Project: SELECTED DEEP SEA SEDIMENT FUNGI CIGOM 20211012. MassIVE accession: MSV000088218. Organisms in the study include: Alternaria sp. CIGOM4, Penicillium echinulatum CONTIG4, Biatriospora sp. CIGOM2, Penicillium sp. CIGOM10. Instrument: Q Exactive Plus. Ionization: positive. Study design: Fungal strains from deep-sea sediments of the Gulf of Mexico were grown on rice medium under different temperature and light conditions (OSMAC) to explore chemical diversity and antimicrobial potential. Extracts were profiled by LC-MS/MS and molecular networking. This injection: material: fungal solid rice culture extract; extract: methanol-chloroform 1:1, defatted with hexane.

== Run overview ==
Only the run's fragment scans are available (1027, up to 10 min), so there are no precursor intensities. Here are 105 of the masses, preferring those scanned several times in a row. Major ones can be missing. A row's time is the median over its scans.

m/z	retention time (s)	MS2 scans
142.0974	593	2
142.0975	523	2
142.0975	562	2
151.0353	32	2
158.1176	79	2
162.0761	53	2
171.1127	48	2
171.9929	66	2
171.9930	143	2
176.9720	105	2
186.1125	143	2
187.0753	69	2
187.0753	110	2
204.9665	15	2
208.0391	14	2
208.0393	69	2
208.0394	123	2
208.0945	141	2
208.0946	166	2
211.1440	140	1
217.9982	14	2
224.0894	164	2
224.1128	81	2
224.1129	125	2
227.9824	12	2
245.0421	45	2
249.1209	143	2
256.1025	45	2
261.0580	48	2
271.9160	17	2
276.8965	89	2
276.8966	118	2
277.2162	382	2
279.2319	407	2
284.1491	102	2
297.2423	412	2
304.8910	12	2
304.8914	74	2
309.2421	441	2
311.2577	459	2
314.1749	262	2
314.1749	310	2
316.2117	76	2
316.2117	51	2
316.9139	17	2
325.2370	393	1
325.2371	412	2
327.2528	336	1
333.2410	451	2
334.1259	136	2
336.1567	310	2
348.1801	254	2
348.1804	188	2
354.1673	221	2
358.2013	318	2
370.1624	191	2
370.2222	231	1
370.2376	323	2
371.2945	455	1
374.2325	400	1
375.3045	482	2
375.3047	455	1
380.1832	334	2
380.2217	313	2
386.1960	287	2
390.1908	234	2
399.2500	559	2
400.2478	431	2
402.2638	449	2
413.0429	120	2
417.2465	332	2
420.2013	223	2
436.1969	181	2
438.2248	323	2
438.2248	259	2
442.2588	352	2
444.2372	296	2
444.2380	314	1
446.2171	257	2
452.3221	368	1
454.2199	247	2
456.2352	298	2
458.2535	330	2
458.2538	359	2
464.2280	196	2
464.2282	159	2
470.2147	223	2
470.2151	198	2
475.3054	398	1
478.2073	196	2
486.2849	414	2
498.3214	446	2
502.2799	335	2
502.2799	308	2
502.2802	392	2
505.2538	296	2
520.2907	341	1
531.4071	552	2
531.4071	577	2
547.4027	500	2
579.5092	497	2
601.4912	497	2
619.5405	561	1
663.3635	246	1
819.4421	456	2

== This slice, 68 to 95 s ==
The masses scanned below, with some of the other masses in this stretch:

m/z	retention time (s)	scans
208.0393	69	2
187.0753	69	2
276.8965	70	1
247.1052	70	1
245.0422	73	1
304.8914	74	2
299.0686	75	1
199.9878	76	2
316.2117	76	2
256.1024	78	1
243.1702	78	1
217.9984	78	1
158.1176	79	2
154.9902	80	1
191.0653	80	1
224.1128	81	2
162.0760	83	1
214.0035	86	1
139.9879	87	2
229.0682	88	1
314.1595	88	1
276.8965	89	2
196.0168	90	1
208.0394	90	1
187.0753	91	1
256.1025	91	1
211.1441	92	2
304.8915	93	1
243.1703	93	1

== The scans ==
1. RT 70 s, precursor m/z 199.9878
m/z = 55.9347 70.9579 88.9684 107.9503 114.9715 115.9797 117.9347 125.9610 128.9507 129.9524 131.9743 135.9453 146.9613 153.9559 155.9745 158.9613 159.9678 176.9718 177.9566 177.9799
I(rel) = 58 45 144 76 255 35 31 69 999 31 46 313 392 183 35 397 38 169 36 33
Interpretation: Likely inorganic or metal-containing ion. (p = 0.80)

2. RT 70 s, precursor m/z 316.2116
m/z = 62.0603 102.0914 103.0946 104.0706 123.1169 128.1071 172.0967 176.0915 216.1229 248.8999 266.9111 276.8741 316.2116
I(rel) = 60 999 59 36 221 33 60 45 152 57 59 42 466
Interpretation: Ion C16H30NO5+, likely [M+H]+ of C16H29NO5; structure open. (p = 0.87).
Chance of each structure for C16H29NO5 [M+H]+:
- COC(=O)CCC(=O)OCCN1C(C)(C)CC(O)CC1(C)C, p=11%
- CC1(C)CC(OC(=O)CCCC(=O)O)CC(C)(C)N1CCO (in silico), p=3%
- COC(=O)CCC(=O)OC1CC(C)(C)N(CCO)C(C)(C)C1 (in silico), p=3%
- none of these, p=83%
Fragment ions:
- 62.0603 C2H8NO+
- 102.0914 C5H12NO+
- 123.1169 C9H15+
- 172.0967 C8H14NO3+
- 176.0915 C7H14NO4+
- 216.1229 C10H18NO4+
- 316.2116 C16H30NO5+ precursor

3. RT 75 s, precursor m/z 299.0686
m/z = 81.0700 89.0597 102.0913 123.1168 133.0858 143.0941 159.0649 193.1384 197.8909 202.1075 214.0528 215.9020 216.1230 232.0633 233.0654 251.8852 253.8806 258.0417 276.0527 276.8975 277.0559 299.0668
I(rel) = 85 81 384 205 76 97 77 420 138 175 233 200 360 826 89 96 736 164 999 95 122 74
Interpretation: By mass alone: 133.0858 C6H13O3+, 123.1168 C9H15+, 102.0913 C5H12NO+, 89.0597 C4H9O2+, 81.0700 C6H9+.

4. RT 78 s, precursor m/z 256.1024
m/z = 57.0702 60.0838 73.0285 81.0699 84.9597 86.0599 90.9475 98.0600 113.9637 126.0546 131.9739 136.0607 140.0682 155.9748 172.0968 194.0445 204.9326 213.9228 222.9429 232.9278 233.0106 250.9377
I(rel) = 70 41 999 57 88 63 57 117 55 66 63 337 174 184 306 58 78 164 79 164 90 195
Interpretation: Ion formula probably C8H18NO8+. (p = 0.61).
Fragment ions:
- 57.0702 C4H9+
- 73.0285 C3H5O2+
- 81.0699 C6H9+

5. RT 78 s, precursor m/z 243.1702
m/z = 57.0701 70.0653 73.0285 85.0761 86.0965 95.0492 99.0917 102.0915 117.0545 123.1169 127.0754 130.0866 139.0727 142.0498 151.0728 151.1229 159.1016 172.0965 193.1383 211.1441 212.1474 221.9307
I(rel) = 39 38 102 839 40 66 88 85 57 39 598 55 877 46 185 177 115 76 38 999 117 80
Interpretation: Ion formula probably C12H23N2O3+. (p = 0.65).
Fragment ions:
- 73.0285 C3H5O2+
- 85.0761 C4H9N2+
- 86.0965 C5H12N+
- 95.0492 C6H7O+
- 99.0917 C5H11N2+
- 102.0915 C5H12NO+
- 117.0545 C5H9O3+
- 127.0754 C7H11O2+
- 130.0866 C6H12NO2+
- 142.0498 C6H8NO3+
- 151.1229 C9H15N2+ (C3H8O3 lost)
- 159.1016 C8H15O3+ (C4H8N2 lost)
- 172.0965 C8H14NO3+ (C4H9N lost)
- 211.1441 C11H19N2O2+ (CH4O lost)

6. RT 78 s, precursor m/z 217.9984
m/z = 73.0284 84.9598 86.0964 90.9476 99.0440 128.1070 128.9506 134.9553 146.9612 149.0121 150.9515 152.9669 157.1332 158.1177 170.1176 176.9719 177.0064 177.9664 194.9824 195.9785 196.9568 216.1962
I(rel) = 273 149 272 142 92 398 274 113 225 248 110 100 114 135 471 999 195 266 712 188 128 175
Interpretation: Likely inorganic or metal-containing ion. (p = 0.80)

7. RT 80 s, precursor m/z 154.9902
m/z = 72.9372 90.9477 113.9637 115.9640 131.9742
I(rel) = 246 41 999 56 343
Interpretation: Likely inorganic or metal-containing ion. (p = 0.80)

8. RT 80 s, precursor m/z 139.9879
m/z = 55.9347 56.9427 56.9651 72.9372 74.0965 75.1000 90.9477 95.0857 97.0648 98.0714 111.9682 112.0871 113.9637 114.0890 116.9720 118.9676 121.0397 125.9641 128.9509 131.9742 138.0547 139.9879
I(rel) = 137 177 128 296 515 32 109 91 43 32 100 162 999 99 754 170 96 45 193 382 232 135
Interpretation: Likely inorganic or metal-containing ion. (p = 0.80)

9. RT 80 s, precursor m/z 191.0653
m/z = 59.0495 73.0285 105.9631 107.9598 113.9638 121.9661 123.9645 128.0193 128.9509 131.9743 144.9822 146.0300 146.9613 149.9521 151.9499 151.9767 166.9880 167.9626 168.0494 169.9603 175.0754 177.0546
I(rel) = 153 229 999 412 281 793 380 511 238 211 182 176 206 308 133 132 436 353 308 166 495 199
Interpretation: By mass alone: 73.0285 C3H5O2+, 59.0495 C3H7O+.

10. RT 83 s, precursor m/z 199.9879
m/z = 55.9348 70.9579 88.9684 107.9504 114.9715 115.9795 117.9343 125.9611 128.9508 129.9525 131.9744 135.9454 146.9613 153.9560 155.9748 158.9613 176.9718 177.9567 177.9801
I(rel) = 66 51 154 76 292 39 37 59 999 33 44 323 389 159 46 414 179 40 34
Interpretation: Likely inorganic or metal-containing ion. (p = 0.80)

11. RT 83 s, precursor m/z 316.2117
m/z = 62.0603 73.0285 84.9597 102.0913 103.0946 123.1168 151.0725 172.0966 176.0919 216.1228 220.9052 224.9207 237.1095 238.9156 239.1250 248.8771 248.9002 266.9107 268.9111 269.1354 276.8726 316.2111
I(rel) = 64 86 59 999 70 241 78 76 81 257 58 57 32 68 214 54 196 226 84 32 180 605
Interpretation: Ion C16H30NO5+, likely [M+H]+ of C16H29NO5; structure open. (p = 0.84).
Chance of each structure for C16H29NO5 [M+H]+:
- COC(=O)CCC(=O)OCCN1C(C)(C)CC(O)CC1(C)C, p=29%
- C=C(CC(=O)OC)OOCCN1C(C)(C)CC(O)CC1(C)C, p=18%
- none of these, p=53%
Fragment ions:
- 62.0603 C2H8NO+
- 73.0285 C3H5O2+
- 102.0913 C5H12NO+
- 123.1168 C9H15+
- 172.0966 C8H14NO3+
- 176.0919 C7H14NO4+
- 216.1228 C10H18NO4+
- 316.2111 C16H30NO5+ precursor

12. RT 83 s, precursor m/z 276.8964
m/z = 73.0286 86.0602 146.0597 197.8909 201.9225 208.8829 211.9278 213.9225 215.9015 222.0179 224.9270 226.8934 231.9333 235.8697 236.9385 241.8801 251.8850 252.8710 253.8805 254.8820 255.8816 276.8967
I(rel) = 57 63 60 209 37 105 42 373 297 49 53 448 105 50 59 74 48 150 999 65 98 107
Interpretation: Likely inorganic or metal-containing ion. (p = 0.80)

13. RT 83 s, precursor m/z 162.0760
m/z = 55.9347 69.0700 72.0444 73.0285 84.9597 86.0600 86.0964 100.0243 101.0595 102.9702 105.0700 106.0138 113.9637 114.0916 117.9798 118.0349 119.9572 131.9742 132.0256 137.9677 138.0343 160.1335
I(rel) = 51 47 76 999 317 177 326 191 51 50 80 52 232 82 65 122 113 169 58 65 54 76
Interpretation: Composition C6H12NO4+; not identified further. (p = 0.98).
Fragment ions:
- 69.0700 C5H9+ (CH3NO4 lost)
- 72.0444 C3H6NO+ (C3H6O3 lost)
- 73.0285 C3H5O2+ (C3H7NO2 lost)
- 86.0600 C4H8NO+ (C2H4O3 lost)
- 101.0595 C5H9O2+ (CH3NO2 lost)
- 106.0138 C2H4NO4+ (C4H8 lost)

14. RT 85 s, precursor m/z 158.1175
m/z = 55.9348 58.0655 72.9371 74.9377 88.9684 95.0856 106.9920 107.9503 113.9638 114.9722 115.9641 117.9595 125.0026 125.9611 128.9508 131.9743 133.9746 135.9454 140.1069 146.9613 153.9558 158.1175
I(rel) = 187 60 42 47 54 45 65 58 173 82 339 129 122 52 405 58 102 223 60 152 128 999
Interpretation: Ion formula probably C8H16NO2+. Some main peaks are unassigned, so the spectrum may be mixed.

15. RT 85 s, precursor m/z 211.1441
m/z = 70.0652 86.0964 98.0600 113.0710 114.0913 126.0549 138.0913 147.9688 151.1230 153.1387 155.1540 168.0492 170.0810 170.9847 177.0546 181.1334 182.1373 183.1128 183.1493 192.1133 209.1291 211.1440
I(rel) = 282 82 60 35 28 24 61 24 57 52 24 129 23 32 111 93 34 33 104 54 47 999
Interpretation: Likely Cyclo(proline-leucine), CC(C)CC1NC(=O)C2CCCN2C1=O or a close isomer (C11H18N2O2, [M+H]+). (p = 0.77).
Fragment ions:
- 70.0652 C4H8N+
- 86.0964 C5H12N+
- 98.0600 C5H8NO+
- 113.0710 C5H9N2O+ (C6H10O lost)
- 114.0913 C6H12NO+ (C5H7NO lost)
- 126.0549 C6H8NO2+ (C5H11N lost)
- 138.0913 C8H12NO+ (C3H7NO lost)
- 151.1230 C9H15N2+ (C2H4O2 lost)
- 153.1387 C9H17N2+ (C2H2O2 lost)
- 155.1540 C9H19N2+ (C2O2 lost)
- 181.1334 C10H17N2O+ (CH2O lost)
- 183.1128 C9H15N2O2+ (C2H4 lost)
- 183.1493 C10H19N2O+ (CO lost)
- 211.1440 C11H19N2O2+ precursor

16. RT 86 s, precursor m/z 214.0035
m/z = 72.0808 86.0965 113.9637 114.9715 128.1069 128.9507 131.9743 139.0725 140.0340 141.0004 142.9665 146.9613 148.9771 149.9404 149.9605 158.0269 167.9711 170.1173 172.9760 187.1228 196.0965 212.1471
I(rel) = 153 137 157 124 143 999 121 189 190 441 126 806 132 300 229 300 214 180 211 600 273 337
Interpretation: Likely inorganic or metal-containing ion. (p = 0.80)

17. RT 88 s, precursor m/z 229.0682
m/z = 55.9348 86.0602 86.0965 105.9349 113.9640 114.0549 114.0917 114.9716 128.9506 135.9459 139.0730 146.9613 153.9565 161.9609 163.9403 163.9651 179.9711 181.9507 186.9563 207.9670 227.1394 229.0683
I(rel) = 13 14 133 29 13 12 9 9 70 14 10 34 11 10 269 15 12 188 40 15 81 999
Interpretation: By mass alone: 86.0602 C4H8NO+.

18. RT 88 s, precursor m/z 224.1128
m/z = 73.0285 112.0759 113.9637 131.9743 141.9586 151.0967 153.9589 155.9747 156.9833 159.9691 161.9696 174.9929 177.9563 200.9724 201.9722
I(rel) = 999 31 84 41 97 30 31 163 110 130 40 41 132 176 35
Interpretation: Ion C8H18NO6+, likely [M+NH4]+ of C8H14O6; structure open. (p = 0.95).
Chance of each structure for C8H14O6 [M+NH4]+:
- 2-[2-(2-formyloxyethoxy)ethoxy]ethyl formate, O=COCCOCCOCCOC=O, p=18%
- 2-[2-(1,3-dioxolan-2-yloxy)ethoxy]-1,3-dioxolane, C1COC(OCCOC2OCCO2)O1, p=7%
- none of these, p=75%
Fragment ions:
- 73.0285 C3H5O2+

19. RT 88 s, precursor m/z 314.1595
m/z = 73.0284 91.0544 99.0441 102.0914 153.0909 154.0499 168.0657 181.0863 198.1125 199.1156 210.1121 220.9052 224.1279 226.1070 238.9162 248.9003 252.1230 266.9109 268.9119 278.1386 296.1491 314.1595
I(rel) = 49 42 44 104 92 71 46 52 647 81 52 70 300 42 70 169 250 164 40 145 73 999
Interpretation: Composition C15H24NO6+; not identified further. (p = 0.91).
Fragment ions:
- 73.0284 C3H5O2+
- 91.0544 C7H7+
- 99.0441 C5H7O2+
- 102.0914 C5H12NO+
- 153.0909 C9H13O2+
- 154.0499 C7H8NO3+
- 168.0657 C8H10NO3+
- 181.0863 C10H13O3+
- 198.1125 C10H16NO3+
- 210.1121 C11H16NO3+
- 224.1279 C12H18NO3+ (C3H6O3 lost)
- 226.1070 C11H16NO4+ (C4H8O2 lost)
- 252.1230 C13H18NO4+ (C2H6O2 lost)
- 278.1386 C15H20NO4+ (2 H2O lost)
- 296.1491 C15H22NO5+ (H2O lost)
- 314.1595 C15H24NO6+ precursor

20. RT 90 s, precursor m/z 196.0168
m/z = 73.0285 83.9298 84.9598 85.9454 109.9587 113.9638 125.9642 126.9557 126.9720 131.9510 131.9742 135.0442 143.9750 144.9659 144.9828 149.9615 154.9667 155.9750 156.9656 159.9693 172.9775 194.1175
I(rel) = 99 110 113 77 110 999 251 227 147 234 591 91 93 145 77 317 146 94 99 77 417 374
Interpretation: Likely inorganic or metal-containing ion. (p = 0.80)

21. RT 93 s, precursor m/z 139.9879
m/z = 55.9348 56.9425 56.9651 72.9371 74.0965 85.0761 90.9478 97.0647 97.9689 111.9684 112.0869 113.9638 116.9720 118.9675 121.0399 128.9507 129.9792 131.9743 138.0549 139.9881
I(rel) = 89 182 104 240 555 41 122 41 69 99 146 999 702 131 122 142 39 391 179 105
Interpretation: Likely inorganic or metal-containing ion. (p = 0.80)

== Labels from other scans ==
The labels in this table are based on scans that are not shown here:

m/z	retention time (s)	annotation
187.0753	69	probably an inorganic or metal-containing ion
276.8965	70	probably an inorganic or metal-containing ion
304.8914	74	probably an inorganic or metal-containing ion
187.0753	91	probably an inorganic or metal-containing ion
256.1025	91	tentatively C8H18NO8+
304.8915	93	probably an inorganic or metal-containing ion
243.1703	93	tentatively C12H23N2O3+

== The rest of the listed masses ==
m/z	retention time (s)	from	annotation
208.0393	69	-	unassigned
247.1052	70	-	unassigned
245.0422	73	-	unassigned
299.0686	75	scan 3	unassigned
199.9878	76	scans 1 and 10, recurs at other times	probably an inorganic or metal-containing ion (perhaps background, or a peak's tail)
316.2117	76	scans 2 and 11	probably C16H29NO5 [M+H]+
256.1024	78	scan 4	tentatively C8H18NO8+
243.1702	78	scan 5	tentatively C12H23N2O3+
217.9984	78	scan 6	probably an inorganic or metal-containing ion
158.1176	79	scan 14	tentatively C8H16NO2+ (the spectrum may be mixed)
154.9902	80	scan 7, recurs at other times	probably an inorganic or metal-containing ion (perhaps background, or a peak's tail)
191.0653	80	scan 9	unassigned
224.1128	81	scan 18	probably C8H14O6 [M+NH4]+
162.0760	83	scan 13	C6H12NO4+
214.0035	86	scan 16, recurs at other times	probably an inorganic or metal-containing ion (perhaps background, or a peak's tail)
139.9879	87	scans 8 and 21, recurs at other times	probably an inorganic or metal-containing ion (perhaps background, or a peak's tail)
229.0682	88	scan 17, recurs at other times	unassigned (perhaps background, or a peak's tail)
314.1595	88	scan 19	C15H24NO6+
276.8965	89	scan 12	probably an inorganic or metal-containing ion
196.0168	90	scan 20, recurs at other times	probably an inorganic or metal-containing ion (perhaps background, or a peak's tail)
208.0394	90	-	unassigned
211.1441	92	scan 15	likely Cyclo(proline-leucine) or an isomer, C11H18N2O2 [M+H]+